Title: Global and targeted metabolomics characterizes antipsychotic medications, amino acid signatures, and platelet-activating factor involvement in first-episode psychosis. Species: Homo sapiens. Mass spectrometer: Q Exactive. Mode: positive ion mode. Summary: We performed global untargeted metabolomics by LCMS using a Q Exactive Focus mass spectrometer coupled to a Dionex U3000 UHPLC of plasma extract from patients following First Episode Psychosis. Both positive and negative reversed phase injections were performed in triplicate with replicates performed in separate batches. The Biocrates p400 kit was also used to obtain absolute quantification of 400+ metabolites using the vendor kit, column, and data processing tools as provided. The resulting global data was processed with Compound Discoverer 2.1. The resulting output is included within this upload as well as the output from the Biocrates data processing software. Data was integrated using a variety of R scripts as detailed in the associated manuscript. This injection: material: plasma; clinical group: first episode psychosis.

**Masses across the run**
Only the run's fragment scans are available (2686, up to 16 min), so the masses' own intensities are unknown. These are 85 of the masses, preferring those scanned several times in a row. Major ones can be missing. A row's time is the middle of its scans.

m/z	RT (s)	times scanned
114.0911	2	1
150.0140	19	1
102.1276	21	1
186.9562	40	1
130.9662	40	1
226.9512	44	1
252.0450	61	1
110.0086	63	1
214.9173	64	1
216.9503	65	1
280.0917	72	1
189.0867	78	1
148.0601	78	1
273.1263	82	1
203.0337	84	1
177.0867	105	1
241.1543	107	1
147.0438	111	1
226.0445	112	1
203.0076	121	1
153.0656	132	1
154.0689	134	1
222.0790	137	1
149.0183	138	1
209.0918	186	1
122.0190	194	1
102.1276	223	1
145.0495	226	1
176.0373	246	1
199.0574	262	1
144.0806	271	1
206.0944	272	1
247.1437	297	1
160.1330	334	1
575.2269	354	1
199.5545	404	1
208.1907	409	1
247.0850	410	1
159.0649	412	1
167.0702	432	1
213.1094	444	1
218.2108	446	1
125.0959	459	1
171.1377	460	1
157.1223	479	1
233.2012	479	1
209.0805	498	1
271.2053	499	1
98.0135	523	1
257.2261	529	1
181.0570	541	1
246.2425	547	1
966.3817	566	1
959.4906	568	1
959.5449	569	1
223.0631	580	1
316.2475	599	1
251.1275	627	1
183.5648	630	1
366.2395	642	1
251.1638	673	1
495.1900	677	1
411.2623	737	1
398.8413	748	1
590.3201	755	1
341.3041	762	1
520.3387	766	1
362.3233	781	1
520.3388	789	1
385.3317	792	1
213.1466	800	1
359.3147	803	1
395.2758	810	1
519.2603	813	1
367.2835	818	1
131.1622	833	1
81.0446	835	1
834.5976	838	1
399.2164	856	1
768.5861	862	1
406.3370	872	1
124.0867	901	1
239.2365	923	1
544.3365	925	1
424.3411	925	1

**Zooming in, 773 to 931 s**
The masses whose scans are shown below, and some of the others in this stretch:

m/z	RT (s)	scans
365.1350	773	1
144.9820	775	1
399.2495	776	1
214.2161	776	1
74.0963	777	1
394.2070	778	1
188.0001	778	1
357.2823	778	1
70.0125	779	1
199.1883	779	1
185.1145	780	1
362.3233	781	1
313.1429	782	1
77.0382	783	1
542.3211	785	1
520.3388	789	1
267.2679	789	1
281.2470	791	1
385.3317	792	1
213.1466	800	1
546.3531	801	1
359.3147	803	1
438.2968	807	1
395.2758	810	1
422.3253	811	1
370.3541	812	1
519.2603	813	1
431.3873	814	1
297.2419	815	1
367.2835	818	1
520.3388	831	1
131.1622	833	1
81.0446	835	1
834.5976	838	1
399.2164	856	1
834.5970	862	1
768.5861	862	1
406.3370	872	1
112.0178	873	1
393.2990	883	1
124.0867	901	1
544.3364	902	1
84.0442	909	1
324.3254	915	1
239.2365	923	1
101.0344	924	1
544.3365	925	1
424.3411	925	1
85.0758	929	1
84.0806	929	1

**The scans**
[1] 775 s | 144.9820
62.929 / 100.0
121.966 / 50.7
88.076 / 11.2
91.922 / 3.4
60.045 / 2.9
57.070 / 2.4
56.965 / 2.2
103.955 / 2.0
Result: Reads as inorganic or metal-containing ion.

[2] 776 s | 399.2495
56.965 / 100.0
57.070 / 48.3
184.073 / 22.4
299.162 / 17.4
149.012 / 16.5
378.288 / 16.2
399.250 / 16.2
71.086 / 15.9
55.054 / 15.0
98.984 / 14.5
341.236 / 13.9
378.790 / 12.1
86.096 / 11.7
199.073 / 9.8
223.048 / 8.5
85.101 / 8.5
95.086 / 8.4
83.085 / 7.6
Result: By mass alone: 95.086 C7H11+, 86.096 C5H12N+, 85.101 C6H13+, 83.085 C6H11+, 71.086 C5H11+, 57.070 C4H9+, 55.054 C4H7+. Formula: undetermined. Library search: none.

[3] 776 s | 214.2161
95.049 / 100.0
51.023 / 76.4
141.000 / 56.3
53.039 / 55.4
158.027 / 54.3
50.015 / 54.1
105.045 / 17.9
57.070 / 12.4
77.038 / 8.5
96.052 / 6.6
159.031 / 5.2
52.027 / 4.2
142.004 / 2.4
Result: Tentative composition C13H28NO+.

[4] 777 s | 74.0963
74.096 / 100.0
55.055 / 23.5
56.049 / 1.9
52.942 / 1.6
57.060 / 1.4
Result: Composition C4H12N+; not identified further. This scan alone may not settle the call.

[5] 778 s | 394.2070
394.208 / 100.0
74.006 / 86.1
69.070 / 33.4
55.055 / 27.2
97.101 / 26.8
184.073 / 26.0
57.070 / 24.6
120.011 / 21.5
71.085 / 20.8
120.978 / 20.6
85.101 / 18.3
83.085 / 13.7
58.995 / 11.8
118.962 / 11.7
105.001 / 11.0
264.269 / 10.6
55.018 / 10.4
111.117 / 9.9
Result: Ranked ion formulas (unconfirmed): C18H36NO4S2+, score 0.72. If right, neutral C18H35NO4S2, [M+H]+. Under C18H36NO4S2+: fragments: 120.978 C3H5OS2+, 120.011 C3H6NO2S+, 118.962 C3H3OS2+, 111.117 C8H15+, 105.001 C3H5O2S+, 97.101 C7H13+, 85.101 C6H13+, 83.085 C6H11+, 74.006 C2H4NS+, 71.085 C5H11+, 69.070 C5H9+, 58.995 C2H3S+, 57.070 C4H9+, 55.055 C4H7+, 55.018 C3H3O+. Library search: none.

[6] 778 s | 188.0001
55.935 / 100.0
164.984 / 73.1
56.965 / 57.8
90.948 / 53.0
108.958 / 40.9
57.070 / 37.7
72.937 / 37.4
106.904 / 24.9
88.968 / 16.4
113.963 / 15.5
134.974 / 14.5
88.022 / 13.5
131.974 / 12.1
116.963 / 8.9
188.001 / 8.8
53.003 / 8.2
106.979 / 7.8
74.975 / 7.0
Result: Reads as inorganic or metal-containing ion.

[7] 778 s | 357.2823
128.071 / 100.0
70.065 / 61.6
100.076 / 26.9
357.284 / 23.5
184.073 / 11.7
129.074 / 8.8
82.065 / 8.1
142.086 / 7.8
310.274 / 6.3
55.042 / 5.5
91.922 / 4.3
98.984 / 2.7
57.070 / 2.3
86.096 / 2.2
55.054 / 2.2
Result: By mass alone: 142.086 C7H12NO2+, 128.071 C6H10NO2+, 100.076 C5H10NO+, 82.065 C5H8N+, 70.065 C4H8N+. Commonly read as 70.065 (proline immonium), though other structures fit. Formula: undetermined. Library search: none.

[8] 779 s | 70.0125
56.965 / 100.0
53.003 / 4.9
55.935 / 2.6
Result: Reads as inorganic or metal-containing ion. This scan alone may not settle the call.

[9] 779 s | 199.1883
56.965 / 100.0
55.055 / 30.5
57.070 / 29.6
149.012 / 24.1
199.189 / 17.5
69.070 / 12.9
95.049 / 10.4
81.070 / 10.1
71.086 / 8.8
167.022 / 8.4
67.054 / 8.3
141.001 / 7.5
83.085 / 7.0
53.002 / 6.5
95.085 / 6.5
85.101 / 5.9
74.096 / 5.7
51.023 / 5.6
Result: Composition C12H24NO+; not identified further. What was isolated is the M+1 isotope of that ion.

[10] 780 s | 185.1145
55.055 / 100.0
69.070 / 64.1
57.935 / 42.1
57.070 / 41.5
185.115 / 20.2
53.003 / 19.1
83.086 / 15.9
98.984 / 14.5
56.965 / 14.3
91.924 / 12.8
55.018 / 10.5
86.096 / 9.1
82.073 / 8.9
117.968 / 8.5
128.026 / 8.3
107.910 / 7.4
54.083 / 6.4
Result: By mass alone: 57.070 C4H9+. Formula: undetermined. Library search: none.

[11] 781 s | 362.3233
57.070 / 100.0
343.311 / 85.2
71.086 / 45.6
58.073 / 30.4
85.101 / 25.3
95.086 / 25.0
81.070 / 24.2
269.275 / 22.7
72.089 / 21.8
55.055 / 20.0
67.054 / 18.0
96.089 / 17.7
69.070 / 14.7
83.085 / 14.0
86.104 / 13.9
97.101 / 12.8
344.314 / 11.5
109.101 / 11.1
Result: By mass alone: 109.101 C8H13+, 97.101 C7H13+, 95.086 C7H11+, 85.101 C6H13+, 83.085 C6H11+, 81.070 C6H9+, 71.086 C5H11+, 69.070 C5H9+, 67.054 C5H7+, 57.070 C4H9+, 55.055 C4H7+. Formula: undetermined. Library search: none.

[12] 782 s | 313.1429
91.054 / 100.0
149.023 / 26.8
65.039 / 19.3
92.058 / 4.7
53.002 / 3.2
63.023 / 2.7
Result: [M+H]+ of C19H20O4; probably Benzyl butyl phthalate, CCCCOC(=O)c1ccccc1C(=O)OCc1ccccc1 or a near isomer.
Peak formulas, by exact mass: m/z 149.023 C8H5O3+ | m/z 91.054 C7H7+ | m/z 65.039 C5H5+

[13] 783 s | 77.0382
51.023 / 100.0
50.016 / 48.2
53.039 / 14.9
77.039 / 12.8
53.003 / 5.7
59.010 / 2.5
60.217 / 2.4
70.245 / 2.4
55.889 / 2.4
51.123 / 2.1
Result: Tentative composition C6H5+. May be an in-source fragment.
Peak formulas, by exact mass: m/z 77.039 C6H5+ precursor | m/z 51.023 C4H3+ | m/z 50.016 C4H2+•

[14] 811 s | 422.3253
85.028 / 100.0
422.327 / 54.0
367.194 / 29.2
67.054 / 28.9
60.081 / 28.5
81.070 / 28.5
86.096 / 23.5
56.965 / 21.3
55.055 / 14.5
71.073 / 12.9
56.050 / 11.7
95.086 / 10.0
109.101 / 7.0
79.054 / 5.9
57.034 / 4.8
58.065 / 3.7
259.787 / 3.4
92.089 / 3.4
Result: Composition C25H44NO4+; not identified further.
Peak formulas, by exact mass: m/z 422.327 C25H44NO4+ precursor | m/z 109.101 C8H13+ | m/z 95.086 C7H11+ | m/z 86.096 C5H12N+ | m/z 85.028 C4H5O2+ | m/z 81.070 C6H9+ | m/z 79.054 C6H7+ | m/z 67.054 C5H7+ | m/z 60.081 C3H10N+ | m/z 57.034 C3H5O+ | m/z 56.050 C3H6N+ | m/z 55.055 C4H7+

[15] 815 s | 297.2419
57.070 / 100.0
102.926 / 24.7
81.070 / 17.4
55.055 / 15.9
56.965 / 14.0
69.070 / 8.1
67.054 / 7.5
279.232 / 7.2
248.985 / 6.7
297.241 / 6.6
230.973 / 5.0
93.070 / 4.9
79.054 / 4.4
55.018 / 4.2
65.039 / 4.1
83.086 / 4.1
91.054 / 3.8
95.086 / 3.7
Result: Composition C18H33O3+; not identified further.
Peak formulas, by exact mass: m/z 297.241 C18H33O3+ precursor | m/z 279.232 C18H31O2+ | m/z 93.070 C7H9+ | m/z 83.086 C6H11+ | m/z 81.070 C6H9+ | m/z 79.054 C6H7+ | m/z 69.070 C5H9+ | m/z 67.054 C5H7+ | m/z 65.039 C5H5+ | m/z 57.070 C4H9+ | m/z 55.055 C4H7+ | m/z 55.018 C3H3O+

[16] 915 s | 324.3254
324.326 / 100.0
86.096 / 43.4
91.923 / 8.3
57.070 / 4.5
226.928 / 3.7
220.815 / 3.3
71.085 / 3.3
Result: Composition C21H42NO+; not identified further.
Ranked candidates for C21H41NO [M+H]+: 1-piperidin-1-ylhexadecan-1-one, CCCCCCCCCCCCCCCC(=O)N1CCCCC1 (35%) | none of these (65%)
Peak formulas, by exact mass: m/z 324.326 C21H42NO+ precursor | m/z 86.096 C5H12N+ | m/z 71.085 C5H11+ | m/z 57.070 C4H9+

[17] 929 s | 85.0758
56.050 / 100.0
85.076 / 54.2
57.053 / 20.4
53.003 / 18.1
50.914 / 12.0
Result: Composition C4H9N2+; not identified further.
Peak formulas, by exact mass: m/z 85.076 C4H9N2+ precursor | m/z 56.050 C3H6N+

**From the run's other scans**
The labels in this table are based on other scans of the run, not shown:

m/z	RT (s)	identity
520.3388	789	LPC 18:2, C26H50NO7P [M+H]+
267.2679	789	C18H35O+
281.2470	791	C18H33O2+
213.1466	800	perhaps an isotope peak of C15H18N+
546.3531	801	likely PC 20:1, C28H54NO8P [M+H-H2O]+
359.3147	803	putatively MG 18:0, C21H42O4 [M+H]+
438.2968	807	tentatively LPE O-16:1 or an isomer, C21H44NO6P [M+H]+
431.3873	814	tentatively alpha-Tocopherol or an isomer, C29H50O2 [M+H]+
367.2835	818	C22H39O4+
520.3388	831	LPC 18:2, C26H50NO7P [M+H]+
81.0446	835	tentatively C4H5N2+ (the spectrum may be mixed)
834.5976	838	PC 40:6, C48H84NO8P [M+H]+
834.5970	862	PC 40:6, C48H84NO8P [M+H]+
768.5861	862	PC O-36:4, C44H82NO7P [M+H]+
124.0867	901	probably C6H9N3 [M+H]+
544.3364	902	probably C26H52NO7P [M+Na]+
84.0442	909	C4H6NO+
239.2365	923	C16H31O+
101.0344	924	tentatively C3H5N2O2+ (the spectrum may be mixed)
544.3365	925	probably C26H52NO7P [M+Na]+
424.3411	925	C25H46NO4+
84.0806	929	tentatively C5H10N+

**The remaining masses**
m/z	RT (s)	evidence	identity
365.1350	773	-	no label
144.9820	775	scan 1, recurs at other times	probably an inorganic or metal-containing ion (perhaps background, or a peak's tail)
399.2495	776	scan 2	no label
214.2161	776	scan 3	tentatively C13H28NO+
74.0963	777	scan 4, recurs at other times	probably C4H12N+ (perhaps background, or a peak's tail)
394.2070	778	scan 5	no label
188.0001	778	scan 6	probably an inorganic or metal-containing ion
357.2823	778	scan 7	no label
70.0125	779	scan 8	probably an inorganic or metal-containing ion
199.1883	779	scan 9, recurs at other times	perhaps an isotope peak of C12H24NO+ (perhaps background, or a peak's tail)
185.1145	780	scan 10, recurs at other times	no label (perhaps background, or a peak's tail)
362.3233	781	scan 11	no label
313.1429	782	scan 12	likely Benzyl butyl phthalate or an isomer, C19H20O4 [M+H]+, usually a lab contaminant
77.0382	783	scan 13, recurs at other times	tentatively C6H5+ (perhaps background, or a peak's tail)
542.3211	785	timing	probably [M+Na]+ of the molecule that gives 520.3388 (LPC 18:2)
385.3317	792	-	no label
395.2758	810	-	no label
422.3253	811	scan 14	C25H44NO4+
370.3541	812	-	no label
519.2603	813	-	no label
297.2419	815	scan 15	C18H33O3+
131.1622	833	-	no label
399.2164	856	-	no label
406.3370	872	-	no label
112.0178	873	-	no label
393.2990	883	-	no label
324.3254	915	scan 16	C21H42NO+
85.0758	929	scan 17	C4H9N2+

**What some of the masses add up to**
- At 789 s, 2 masses probably come from one molecule, LPC 18:2 (C26H50NO7P): 520.3388 [M+H]+ and 542.3211 [M+Na]+.